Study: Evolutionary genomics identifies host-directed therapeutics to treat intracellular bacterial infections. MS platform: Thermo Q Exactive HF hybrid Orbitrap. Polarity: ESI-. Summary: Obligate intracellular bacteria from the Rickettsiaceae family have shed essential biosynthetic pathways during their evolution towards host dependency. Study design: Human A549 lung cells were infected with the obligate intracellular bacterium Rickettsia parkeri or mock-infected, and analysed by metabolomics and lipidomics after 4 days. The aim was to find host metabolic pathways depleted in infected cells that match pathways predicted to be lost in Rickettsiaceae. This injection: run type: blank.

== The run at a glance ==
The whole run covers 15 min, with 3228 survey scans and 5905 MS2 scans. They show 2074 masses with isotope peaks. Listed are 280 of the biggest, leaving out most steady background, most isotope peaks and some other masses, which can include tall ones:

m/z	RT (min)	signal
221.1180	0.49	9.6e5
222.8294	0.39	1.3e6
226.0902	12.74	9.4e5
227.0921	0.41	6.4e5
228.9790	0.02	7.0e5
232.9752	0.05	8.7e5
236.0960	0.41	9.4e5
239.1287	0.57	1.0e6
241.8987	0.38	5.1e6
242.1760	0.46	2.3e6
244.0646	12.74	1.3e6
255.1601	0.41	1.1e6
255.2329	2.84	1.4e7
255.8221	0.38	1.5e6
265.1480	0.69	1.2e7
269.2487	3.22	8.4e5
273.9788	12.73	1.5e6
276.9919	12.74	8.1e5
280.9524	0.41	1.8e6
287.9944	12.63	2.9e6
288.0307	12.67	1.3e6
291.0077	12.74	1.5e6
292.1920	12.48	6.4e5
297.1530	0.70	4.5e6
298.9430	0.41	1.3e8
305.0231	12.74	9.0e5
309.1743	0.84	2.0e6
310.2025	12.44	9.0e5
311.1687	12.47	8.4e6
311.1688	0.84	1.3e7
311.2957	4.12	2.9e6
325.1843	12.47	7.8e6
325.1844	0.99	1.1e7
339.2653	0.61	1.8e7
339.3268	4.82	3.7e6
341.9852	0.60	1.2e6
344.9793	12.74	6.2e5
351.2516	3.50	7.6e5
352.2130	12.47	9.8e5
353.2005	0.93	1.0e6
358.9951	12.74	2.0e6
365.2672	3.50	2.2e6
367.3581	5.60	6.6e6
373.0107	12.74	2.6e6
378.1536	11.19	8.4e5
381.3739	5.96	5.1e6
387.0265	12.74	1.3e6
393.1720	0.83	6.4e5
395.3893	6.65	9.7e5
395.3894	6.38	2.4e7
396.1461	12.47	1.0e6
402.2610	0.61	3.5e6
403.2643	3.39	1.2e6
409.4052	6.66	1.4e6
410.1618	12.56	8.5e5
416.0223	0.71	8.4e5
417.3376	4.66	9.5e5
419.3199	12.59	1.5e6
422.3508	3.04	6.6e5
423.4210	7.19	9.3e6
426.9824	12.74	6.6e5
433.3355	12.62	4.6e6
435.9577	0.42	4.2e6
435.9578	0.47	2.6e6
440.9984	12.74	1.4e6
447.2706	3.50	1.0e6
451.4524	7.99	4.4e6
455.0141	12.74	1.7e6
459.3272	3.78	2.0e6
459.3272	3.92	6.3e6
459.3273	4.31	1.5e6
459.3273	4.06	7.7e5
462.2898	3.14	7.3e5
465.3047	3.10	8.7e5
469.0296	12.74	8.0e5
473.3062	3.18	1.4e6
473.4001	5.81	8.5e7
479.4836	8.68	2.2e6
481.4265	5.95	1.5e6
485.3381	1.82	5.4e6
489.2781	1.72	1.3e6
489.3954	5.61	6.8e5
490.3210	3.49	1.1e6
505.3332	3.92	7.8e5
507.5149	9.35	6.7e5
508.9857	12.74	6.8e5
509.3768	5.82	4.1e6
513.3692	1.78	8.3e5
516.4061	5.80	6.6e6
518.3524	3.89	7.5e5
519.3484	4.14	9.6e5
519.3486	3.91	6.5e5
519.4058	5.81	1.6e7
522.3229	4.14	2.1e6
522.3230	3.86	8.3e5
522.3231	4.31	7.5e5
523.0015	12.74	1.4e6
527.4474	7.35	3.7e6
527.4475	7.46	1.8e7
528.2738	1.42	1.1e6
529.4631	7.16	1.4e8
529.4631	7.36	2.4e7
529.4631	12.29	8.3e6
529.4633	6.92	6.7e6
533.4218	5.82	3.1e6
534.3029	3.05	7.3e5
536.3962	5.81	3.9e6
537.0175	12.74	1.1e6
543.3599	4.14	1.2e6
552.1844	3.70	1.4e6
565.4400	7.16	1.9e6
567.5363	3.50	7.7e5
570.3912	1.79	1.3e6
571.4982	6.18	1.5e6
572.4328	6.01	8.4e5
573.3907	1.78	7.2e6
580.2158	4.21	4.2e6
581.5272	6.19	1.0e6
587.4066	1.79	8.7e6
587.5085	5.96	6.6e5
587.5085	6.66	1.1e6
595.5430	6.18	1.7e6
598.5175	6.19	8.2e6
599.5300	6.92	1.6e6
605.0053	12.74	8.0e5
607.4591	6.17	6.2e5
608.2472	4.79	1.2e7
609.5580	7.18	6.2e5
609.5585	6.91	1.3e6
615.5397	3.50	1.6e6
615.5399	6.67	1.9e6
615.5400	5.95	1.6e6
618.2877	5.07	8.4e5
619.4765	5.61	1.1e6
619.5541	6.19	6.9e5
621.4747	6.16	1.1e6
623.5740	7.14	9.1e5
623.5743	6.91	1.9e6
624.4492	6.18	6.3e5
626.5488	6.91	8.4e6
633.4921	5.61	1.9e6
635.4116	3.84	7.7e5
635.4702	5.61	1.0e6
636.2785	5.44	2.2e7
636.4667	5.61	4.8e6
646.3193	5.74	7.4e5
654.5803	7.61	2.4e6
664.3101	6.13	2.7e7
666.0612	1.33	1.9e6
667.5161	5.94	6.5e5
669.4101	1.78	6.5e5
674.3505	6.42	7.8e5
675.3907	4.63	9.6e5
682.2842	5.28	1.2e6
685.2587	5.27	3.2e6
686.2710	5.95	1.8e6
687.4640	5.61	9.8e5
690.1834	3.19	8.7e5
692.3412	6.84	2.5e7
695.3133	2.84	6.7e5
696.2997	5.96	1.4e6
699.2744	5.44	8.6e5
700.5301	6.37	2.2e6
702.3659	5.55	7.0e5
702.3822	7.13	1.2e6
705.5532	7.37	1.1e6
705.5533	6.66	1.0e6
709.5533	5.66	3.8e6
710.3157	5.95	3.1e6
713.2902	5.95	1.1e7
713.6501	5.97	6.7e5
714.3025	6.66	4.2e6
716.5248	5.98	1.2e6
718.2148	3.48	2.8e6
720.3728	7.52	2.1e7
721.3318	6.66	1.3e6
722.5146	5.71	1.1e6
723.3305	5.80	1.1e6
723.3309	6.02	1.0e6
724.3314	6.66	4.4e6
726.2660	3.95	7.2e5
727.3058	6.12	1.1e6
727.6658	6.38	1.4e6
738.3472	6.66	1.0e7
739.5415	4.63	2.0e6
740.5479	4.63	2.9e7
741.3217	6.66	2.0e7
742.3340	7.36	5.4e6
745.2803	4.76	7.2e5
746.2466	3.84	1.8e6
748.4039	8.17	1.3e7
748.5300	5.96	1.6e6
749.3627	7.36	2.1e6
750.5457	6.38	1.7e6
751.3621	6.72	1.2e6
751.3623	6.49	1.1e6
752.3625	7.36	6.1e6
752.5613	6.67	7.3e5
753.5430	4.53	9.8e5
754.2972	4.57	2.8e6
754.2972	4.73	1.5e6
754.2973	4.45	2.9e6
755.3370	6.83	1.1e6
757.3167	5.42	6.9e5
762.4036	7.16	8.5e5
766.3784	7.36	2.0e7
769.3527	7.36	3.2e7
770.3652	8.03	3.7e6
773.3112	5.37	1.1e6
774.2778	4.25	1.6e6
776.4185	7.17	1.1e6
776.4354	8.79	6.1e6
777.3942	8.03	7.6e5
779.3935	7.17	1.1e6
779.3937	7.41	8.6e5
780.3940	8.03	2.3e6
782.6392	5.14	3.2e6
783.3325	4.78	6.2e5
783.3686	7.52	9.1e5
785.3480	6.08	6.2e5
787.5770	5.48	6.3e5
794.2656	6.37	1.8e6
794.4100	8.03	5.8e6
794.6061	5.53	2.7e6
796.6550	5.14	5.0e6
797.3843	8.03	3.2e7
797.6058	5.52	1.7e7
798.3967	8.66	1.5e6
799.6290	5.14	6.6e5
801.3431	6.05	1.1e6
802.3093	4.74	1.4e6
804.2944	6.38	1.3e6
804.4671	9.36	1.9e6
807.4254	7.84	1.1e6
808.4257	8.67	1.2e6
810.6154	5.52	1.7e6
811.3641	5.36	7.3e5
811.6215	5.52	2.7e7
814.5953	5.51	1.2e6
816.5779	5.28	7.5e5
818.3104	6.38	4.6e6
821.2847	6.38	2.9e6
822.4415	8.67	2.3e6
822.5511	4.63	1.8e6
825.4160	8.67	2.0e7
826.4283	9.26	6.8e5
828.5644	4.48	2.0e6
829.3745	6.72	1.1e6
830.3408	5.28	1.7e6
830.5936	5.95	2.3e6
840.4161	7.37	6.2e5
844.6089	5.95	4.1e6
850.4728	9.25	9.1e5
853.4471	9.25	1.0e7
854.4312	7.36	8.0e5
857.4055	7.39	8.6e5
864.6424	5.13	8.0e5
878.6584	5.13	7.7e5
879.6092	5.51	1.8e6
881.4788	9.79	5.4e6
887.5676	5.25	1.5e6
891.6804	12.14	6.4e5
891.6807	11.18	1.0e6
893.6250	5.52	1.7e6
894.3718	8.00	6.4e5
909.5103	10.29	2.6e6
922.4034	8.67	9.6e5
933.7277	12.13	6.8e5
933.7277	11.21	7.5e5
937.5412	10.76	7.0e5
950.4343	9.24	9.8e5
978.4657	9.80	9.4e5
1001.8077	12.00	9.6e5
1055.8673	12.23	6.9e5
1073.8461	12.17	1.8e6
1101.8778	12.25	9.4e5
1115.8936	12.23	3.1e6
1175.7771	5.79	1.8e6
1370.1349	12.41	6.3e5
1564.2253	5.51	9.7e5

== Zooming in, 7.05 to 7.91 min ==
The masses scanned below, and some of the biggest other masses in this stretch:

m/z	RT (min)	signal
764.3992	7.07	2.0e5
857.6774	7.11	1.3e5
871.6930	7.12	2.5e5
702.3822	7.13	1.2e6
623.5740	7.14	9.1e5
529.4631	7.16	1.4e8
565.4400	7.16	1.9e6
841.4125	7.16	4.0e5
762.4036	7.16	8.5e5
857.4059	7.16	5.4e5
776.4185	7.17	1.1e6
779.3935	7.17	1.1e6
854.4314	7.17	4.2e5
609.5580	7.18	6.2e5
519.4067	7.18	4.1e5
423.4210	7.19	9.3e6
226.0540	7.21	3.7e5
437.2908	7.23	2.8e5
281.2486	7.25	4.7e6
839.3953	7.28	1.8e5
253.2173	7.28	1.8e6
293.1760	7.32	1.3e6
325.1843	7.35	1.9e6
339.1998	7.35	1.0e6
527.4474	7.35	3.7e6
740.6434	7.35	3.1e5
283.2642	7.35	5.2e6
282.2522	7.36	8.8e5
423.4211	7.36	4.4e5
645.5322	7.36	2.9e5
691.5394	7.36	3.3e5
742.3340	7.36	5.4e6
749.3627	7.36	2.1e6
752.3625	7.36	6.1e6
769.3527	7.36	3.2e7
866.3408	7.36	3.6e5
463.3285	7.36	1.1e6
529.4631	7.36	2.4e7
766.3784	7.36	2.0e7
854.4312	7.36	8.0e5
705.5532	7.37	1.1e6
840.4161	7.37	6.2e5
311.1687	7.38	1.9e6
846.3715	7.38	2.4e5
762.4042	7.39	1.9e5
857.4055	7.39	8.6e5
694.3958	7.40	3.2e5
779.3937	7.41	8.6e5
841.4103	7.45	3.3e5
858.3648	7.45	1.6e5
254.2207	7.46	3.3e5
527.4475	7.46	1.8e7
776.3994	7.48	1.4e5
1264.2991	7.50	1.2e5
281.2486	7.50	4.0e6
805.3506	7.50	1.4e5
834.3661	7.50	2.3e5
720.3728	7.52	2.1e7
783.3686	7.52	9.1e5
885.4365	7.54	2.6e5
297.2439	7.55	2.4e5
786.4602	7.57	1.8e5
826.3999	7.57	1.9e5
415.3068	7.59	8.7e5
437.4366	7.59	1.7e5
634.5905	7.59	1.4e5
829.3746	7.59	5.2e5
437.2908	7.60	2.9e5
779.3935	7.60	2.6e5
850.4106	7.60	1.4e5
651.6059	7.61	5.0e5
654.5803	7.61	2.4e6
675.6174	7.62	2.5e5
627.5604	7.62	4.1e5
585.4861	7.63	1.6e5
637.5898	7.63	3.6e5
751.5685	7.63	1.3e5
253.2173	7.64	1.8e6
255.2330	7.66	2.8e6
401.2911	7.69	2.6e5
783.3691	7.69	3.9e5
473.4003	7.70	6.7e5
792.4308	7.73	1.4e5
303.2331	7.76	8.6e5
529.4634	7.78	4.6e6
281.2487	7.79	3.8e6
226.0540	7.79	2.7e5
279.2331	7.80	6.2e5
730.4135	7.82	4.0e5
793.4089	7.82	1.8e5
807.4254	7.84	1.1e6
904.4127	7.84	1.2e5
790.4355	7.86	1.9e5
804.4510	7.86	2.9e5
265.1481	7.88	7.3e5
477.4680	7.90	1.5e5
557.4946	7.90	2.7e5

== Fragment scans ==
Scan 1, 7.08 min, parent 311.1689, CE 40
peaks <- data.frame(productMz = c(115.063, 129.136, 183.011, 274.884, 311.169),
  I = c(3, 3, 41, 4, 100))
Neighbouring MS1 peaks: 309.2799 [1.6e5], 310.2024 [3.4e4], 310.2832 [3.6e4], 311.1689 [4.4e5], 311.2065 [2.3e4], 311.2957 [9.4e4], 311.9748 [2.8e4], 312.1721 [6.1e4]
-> Tentative composition C17H27O3S-.

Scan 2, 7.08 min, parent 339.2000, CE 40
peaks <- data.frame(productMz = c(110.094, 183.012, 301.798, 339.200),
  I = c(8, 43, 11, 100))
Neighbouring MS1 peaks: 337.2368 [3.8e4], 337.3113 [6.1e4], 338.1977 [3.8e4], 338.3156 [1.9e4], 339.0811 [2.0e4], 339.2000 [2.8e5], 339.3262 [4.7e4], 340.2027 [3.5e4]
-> Tentative composition C19H31O3S-. (p = 0.62).
Structure candidates for C19H32O3S [M-H]-, most likely first:
- 4-tridecan-3-ylbenzenesulfonic acid, CCCCCCCCCCC(CC)c1ccc(S(=O)(=O)O)cc1: 9%
- 4-(5-methyldodecan-3-yl)benzenesulfonic acid, CCCCCCCC(C)CC(CC)c1ccc(S(=O)(=O)O)cc1: 4%
- something else: 87%
Fragment ions:
- 339.200 C19H31O3S- precursor
- 183.012 C8H7O3S- (loss of C11H24)

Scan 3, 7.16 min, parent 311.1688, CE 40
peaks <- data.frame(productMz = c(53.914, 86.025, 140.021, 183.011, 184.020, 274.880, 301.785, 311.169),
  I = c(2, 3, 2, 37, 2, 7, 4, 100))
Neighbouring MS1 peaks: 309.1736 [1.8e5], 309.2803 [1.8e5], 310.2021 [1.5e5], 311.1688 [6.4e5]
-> [M-H]- of C17H28O3S; a weak lead is C11-LAS, CCCCCCC(CCCC)c1ccc(S(=O)(=O)O)cc1 or something close to it. (p = 0.65).
Structure candidates for C17H28O3S [M-H]-, most likely first:
- C11-LAS, CCCCCCC(CCCC)c1ccc(S(=O)(=O)O)cc1: 44%
- 4-undecan-3-ylbenzenesulfonic acid, CCCCCCCCC(CC)c1ccc(S(=O)(=O)O)cc1: 10%
- 4-undecylbenzenesulfonic acid, CCCCCCCCCCCc1ccc(S(=O)(=O)O)cc1: 6%
- something else: 40%
Fragment ions:
- 311.169 C17H27O3S- precursor
- 183.011 C8H7O3S- (loss of C9H20)

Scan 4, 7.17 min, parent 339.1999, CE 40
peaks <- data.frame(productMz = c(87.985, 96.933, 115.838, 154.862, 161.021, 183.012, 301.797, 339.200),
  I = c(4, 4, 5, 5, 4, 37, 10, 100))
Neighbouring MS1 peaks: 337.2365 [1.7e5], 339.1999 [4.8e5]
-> Tentative composition C19H31O3S-. (p = 0.54).
Structure candidates for C19H32O3S [M-H]-, most likely first:
- 4-tridecan-3-ylbenzenesulfonic acid, CCCCCCCCCCC(CC)c1ccc(S(=O)(=O)O)cc1: 10%
- something else: 90%
Fragment ions:
- 339.200 C19H31O3S- precursor
- 183.012 C8H7O3S- (loss of C11H24)

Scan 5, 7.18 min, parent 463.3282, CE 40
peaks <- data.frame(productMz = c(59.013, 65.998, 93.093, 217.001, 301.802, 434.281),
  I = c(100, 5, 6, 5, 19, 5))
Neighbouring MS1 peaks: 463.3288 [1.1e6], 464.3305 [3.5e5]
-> Tentative composition C24H47O8-. This scan alone may not settle the call.

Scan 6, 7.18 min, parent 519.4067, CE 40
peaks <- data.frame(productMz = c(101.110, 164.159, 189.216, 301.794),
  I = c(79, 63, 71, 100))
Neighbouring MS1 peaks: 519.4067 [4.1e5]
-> Tentative composition C32H55O5-. This ion alone may not settle the call. Much of the strong signal is not assigned to this ion.

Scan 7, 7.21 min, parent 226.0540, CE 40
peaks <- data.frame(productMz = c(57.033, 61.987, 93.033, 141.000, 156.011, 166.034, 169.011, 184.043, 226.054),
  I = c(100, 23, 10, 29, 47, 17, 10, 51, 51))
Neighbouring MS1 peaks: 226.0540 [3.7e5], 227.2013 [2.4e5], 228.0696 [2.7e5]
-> Ion formula C10H12NO3S-; adduct and structure open. This scan alone may not settle the call.

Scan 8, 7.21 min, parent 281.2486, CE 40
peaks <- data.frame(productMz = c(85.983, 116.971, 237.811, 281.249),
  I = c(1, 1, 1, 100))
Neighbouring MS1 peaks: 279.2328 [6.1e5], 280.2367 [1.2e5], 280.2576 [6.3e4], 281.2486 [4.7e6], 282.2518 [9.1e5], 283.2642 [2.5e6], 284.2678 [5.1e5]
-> Tentative composition C18H33O2-.

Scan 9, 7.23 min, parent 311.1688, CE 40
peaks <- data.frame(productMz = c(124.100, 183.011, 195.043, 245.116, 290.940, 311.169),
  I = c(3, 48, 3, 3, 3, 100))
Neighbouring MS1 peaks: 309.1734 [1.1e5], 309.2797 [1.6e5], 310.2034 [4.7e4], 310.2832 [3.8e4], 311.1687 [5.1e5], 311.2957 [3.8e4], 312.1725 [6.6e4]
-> Ion formula C17H27O3S-; adduct and structure open. This scan alone may not settle the call.

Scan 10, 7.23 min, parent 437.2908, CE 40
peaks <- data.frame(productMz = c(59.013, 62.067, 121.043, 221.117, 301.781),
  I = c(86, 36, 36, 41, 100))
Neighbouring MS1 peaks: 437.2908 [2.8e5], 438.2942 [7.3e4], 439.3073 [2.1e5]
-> Tentative composition C25H41O6-. Much of the strong signal is not assigned to this ion.

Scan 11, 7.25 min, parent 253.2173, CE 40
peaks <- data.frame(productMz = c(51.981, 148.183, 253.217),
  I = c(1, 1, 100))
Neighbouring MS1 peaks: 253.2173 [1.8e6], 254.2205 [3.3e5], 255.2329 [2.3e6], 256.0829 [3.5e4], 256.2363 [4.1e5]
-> Ion formula C16H29O2-; adduct and structure open. This scan alone may not settle the call.

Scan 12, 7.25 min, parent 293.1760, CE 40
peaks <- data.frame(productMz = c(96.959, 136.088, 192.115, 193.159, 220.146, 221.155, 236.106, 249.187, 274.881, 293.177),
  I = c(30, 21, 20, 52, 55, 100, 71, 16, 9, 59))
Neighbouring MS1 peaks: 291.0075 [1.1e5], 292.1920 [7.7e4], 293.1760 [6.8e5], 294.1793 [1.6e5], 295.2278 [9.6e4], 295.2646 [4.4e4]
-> Losses from the precursor: CO2 to 249.187. Candidate ion formulas, none certain: C17H25O4- 0.84. If C17H25O4-: fragments: 221.155 C14H21O2-, 193.159 C13H21O-. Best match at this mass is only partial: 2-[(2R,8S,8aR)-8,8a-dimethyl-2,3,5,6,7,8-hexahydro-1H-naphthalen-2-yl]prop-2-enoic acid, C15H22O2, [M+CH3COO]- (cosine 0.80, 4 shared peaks).

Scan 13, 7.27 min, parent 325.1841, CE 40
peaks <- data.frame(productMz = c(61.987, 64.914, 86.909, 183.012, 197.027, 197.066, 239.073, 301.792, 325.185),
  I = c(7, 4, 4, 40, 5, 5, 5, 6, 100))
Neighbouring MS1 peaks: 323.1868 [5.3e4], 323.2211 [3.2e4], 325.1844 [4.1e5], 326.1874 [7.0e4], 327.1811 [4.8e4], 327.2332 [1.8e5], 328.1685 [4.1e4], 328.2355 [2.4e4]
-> Tentative composition C18H29O3S-. This scan alone may not settle the call. (p = 0.88).
Fragment ions:
- 325.185 C18H29O3S- precursor
- 183.012 C8H7O3S- (loss of C10H22)

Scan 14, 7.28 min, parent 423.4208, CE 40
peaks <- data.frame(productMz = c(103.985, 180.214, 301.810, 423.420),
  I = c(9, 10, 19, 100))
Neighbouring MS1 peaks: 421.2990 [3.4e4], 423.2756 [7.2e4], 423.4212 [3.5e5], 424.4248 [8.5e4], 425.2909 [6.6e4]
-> Tentative composition C28H55O2-.

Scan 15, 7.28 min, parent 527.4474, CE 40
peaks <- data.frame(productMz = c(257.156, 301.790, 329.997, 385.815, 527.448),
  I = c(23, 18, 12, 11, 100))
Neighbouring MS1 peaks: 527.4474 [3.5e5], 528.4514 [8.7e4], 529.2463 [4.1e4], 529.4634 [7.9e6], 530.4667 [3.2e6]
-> Ion formula C35H59O3-; adduct and structure open. This scan alone may not settle the call.

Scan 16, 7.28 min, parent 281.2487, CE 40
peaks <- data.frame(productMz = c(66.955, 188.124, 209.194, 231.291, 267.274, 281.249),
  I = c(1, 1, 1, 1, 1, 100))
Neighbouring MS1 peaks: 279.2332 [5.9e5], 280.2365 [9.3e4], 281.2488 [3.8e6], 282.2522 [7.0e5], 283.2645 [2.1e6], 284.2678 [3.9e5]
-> Tentative composition C18H33O2-.

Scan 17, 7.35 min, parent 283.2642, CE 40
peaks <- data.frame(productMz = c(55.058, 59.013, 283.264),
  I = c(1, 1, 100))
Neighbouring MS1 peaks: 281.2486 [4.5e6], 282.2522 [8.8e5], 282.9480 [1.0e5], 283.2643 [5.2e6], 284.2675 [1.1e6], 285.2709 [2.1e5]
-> Tentative composition C18H35O2-. May be an in-source fragment.

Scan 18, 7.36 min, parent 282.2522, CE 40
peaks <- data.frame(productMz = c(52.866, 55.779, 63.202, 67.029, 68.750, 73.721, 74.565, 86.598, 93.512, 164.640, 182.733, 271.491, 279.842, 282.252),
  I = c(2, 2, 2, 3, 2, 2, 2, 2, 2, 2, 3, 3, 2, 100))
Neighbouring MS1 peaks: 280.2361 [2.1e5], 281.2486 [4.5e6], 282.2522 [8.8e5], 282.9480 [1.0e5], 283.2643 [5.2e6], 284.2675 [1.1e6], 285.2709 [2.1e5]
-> Tentative composition C18H33O2-. What was isolated is the M+1 isotope of that ion.

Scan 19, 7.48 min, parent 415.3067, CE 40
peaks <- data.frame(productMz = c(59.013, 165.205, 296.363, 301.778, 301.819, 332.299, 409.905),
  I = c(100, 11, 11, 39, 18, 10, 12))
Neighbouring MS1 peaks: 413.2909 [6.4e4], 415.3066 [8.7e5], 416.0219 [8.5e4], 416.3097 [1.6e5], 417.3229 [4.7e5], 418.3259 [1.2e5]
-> Tentative composition C23H43O6-. This scan alone may not settle the call. Much of the strong signal is not assigned to this ion.

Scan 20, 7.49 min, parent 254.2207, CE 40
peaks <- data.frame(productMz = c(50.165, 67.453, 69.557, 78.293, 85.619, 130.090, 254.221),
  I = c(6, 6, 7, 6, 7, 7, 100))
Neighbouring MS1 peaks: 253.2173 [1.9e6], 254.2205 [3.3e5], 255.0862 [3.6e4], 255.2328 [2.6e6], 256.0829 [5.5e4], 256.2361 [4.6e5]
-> Tentative composition C16H29O2-. What was isolated is the M+1 isotope of that ion.

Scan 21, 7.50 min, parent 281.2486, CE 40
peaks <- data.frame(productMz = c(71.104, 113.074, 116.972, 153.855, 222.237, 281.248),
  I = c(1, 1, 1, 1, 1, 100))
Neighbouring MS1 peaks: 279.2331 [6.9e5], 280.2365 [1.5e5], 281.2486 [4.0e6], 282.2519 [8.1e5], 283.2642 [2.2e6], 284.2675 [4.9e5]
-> Tentative composition C18H33O2-.

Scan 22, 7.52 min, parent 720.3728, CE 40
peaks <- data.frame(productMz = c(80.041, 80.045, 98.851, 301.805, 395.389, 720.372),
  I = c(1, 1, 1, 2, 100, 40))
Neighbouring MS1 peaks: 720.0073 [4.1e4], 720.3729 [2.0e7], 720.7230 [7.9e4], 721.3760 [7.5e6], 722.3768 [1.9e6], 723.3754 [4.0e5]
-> Candidate ion formulas, none certain: C34H59NO13P- 0.77. The first would be C34H60NO13P as [M-H]-.

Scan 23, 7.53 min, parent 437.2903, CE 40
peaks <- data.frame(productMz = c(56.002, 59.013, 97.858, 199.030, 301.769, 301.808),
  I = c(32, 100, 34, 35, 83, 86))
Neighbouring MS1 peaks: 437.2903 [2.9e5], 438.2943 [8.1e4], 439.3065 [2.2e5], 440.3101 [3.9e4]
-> Tentative composition C25H41O6-. This scan alone may not settle the call. Much of the strong signal is not assigned to this ion.

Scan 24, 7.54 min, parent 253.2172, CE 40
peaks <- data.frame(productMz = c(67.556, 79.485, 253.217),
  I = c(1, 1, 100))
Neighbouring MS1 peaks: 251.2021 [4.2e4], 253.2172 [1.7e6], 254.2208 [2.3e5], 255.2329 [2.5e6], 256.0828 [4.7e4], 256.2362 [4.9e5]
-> Tentative composition C16H29O2-. This scan alone may not settle the call.

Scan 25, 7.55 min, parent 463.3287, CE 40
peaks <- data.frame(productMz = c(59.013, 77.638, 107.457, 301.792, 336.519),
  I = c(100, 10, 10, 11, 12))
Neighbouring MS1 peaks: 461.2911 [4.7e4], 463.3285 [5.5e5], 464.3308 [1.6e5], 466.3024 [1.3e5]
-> Tentative composition C24H47O8-. This scan alone may not settle the call.

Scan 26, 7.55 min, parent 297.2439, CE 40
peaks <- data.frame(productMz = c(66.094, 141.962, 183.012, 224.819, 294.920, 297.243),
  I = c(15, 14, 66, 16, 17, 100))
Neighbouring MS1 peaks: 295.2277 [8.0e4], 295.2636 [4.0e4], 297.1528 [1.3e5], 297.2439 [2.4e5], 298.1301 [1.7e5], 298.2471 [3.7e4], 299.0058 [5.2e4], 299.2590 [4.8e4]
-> Tentative composition C18H33O3-.

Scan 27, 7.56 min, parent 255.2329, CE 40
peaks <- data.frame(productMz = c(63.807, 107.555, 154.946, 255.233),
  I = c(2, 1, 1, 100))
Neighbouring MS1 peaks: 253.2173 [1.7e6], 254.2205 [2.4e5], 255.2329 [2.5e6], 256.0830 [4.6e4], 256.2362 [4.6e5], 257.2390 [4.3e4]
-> Tentative composition C16H31O2-. This scan alone may not settle the call.

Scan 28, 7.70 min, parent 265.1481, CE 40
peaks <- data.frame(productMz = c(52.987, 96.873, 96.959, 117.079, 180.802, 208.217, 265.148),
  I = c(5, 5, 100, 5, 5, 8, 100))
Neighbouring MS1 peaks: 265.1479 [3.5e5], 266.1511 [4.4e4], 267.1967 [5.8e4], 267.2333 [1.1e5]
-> Tentative composition C12H25O4S-.

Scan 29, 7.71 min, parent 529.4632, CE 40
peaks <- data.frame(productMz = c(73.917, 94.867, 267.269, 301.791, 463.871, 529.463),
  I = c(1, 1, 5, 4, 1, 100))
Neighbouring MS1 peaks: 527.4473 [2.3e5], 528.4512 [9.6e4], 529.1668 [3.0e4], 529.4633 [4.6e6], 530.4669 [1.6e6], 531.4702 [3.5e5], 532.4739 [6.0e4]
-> Tentative composition C35H61O3-.

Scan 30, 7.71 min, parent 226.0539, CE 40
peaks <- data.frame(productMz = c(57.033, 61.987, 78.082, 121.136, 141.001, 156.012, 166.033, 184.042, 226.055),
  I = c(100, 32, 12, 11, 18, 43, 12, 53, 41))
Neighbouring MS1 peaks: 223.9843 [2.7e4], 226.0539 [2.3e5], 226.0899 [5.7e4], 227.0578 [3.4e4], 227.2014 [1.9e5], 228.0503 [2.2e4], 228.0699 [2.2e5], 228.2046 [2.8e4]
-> Tentative composition C10H12NO3S-. The call may need more than this one scan.

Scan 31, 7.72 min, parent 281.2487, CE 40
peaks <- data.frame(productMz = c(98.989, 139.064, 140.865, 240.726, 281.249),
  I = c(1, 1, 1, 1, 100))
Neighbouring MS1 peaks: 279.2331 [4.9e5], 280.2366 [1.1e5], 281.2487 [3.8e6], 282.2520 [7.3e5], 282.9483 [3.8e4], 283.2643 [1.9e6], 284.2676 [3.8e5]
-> Tentative composition C18H33O2-.

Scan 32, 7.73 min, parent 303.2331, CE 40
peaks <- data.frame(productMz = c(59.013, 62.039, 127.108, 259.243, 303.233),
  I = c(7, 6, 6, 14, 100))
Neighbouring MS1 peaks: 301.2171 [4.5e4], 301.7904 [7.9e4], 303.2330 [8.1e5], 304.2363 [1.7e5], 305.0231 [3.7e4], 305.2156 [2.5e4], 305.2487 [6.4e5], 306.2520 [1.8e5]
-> C20H31O2-; most likely C20H32O2 as [M-H]-. No structure assigned.

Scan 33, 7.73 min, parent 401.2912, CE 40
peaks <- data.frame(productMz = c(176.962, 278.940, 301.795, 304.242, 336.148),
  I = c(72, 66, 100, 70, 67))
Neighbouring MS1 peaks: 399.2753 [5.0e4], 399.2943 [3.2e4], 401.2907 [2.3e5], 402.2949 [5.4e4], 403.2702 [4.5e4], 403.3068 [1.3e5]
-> Tentative composition C22H41O6-. Much of the strong signal is not assigned to this ion.

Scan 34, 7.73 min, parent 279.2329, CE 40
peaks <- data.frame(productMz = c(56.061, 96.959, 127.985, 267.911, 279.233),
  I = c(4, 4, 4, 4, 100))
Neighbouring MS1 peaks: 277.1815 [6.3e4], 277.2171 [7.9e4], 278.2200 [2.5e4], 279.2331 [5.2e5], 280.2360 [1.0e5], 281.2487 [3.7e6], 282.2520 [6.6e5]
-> Tentative composition C18H31O2-.

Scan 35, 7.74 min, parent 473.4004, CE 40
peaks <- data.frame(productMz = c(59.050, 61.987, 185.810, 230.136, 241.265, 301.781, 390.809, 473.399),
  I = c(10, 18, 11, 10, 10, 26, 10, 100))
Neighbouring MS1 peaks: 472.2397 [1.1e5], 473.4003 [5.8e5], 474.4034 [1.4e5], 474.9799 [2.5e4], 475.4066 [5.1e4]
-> Tentative composition C31H53O3-. This scan alone may not settle the call.

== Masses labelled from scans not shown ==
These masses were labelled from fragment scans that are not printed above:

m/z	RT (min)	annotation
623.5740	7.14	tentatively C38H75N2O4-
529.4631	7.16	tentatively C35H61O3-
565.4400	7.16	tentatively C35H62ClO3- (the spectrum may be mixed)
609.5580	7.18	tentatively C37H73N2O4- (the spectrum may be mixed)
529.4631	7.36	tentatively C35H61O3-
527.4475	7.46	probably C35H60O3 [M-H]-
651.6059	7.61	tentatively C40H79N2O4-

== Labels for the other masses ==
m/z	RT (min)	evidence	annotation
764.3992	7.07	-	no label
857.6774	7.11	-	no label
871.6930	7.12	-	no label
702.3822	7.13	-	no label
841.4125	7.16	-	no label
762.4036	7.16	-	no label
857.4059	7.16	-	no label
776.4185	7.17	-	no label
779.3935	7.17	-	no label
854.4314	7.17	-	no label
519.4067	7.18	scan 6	tentatively C32H55O5- (the spectrum may be mixed)
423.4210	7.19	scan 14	tentatively C28H55O2-
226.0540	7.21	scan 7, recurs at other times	probably C10H12NO3S- (perhaps background, or a peak's tail)
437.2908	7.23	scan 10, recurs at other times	tentatively C25H41O6- (the spectrum may be mixed) (perhaps background, or a peak's tail)
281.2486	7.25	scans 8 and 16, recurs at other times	tentatively C18H33O2- (perhaps background, or a peak's tail)
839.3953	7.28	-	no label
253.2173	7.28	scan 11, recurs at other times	probably C16H29O2- (perhaps background, or a peak's tail)
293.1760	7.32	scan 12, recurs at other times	no label (perhaps background, or a peak's tail)
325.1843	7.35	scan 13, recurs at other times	tentatively C18H29O3S- (perhaps background, or a peak's tail)
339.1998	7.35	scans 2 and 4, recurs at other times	tentatively C19H31O3S- (perhaps background, or a peak's tail)
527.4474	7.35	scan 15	probably C35H59O3-
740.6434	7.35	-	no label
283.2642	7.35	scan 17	tentatively C18H35O2-
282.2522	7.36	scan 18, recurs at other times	perhaps an isotope peak of C18H33O2- (perhaps background, or a peak's tail)
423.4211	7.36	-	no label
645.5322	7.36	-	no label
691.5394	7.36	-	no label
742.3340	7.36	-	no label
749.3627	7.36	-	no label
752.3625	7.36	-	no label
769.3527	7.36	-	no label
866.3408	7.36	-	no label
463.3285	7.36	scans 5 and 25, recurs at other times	tentatively C24H47O8- (perhaps background, or a peak's tail)
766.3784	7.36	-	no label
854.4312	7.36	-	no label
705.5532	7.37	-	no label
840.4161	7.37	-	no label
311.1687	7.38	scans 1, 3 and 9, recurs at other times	tentatively C11-LAS or an isomer, C17H28O3S [M-H]-, usually a lab contaminant (perhaps background, or a peak's tail)
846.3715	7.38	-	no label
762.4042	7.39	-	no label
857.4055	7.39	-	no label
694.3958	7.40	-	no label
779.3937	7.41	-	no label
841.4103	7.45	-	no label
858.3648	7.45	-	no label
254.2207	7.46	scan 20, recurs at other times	perhaps an isotope peak of C16H29O2- (perhaps background, or a peak's tail)
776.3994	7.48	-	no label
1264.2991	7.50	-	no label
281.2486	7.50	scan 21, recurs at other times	tentatively C18H33O2- (perhaps background, or a peak's tail)
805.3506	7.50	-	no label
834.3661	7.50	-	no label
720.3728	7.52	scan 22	no label
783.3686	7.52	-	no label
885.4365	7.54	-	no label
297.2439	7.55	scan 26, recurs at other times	tentatively C18H33O3- (perhaps background, or a peak's tail)
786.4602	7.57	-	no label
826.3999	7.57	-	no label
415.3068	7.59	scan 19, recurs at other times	tentatively C23H43O6- (the spectrum may be mixed) (perhaps background, or a peak's tail)
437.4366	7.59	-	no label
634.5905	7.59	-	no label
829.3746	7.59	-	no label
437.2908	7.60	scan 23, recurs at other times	tentatively C25H41O6- (the spectrum may be mixed) (perhaps background, or a peak's tail)
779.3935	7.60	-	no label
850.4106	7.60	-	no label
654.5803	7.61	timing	probably [M+NO3]- of the molecule that gives 651.6059 (tentatively C38H76N2O2)
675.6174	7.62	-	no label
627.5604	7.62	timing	probably [M+Cl]- of the molecule that gives 651.6059 (tentatively C38H76N2O2)
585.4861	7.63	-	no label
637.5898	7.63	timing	probably [M+HCOO]- of the molecule that gives 651.6059 (tentatively C38H76N2O2)
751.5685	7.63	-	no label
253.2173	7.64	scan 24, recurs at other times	tentatively C16H29O2- (perhaps background, or a peak's tail)
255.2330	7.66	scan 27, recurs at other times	tentatively C16H31O2- (perhaps background, or a peak's tail)
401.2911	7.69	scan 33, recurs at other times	tentatively C22H41O6- (the spectrum may be mixed) (perhaps background, or a peak's tail)
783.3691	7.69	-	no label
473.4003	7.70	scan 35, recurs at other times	tentatively C31H53O3- (perhaps background, or a peak's tail)
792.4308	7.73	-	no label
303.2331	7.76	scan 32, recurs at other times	probably C20H32O2 [M-H]- (perhaps background, or a peak's tail)
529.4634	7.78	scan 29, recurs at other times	tentatively C35H61O3- (perhaps background, or a peak's tail)
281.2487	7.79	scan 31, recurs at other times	tentatively C18H33O2- (perhaps background, or a peak's tail)
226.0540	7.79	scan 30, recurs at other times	tentatively C10H12NO3S- (perhaps background, or a peak's tail)
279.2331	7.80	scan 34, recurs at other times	tentatively C18H31O2- (perhaps background, or a peak's tail)
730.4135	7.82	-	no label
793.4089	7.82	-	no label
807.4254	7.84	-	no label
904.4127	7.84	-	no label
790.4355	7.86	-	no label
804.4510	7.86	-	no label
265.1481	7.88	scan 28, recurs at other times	tentatively C12H25O4S- (perhaps background, or a peak's tail)
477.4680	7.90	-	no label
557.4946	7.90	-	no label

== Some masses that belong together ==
- At 7.61 min, 4 masses probably come from one molecule, C38H76N2O2: 651.6059 [M+CH3COO]-, 637.5898 [M+HCOO]-, 627.5604 [M+Cl]- and 654.5803 [M+NO3]-.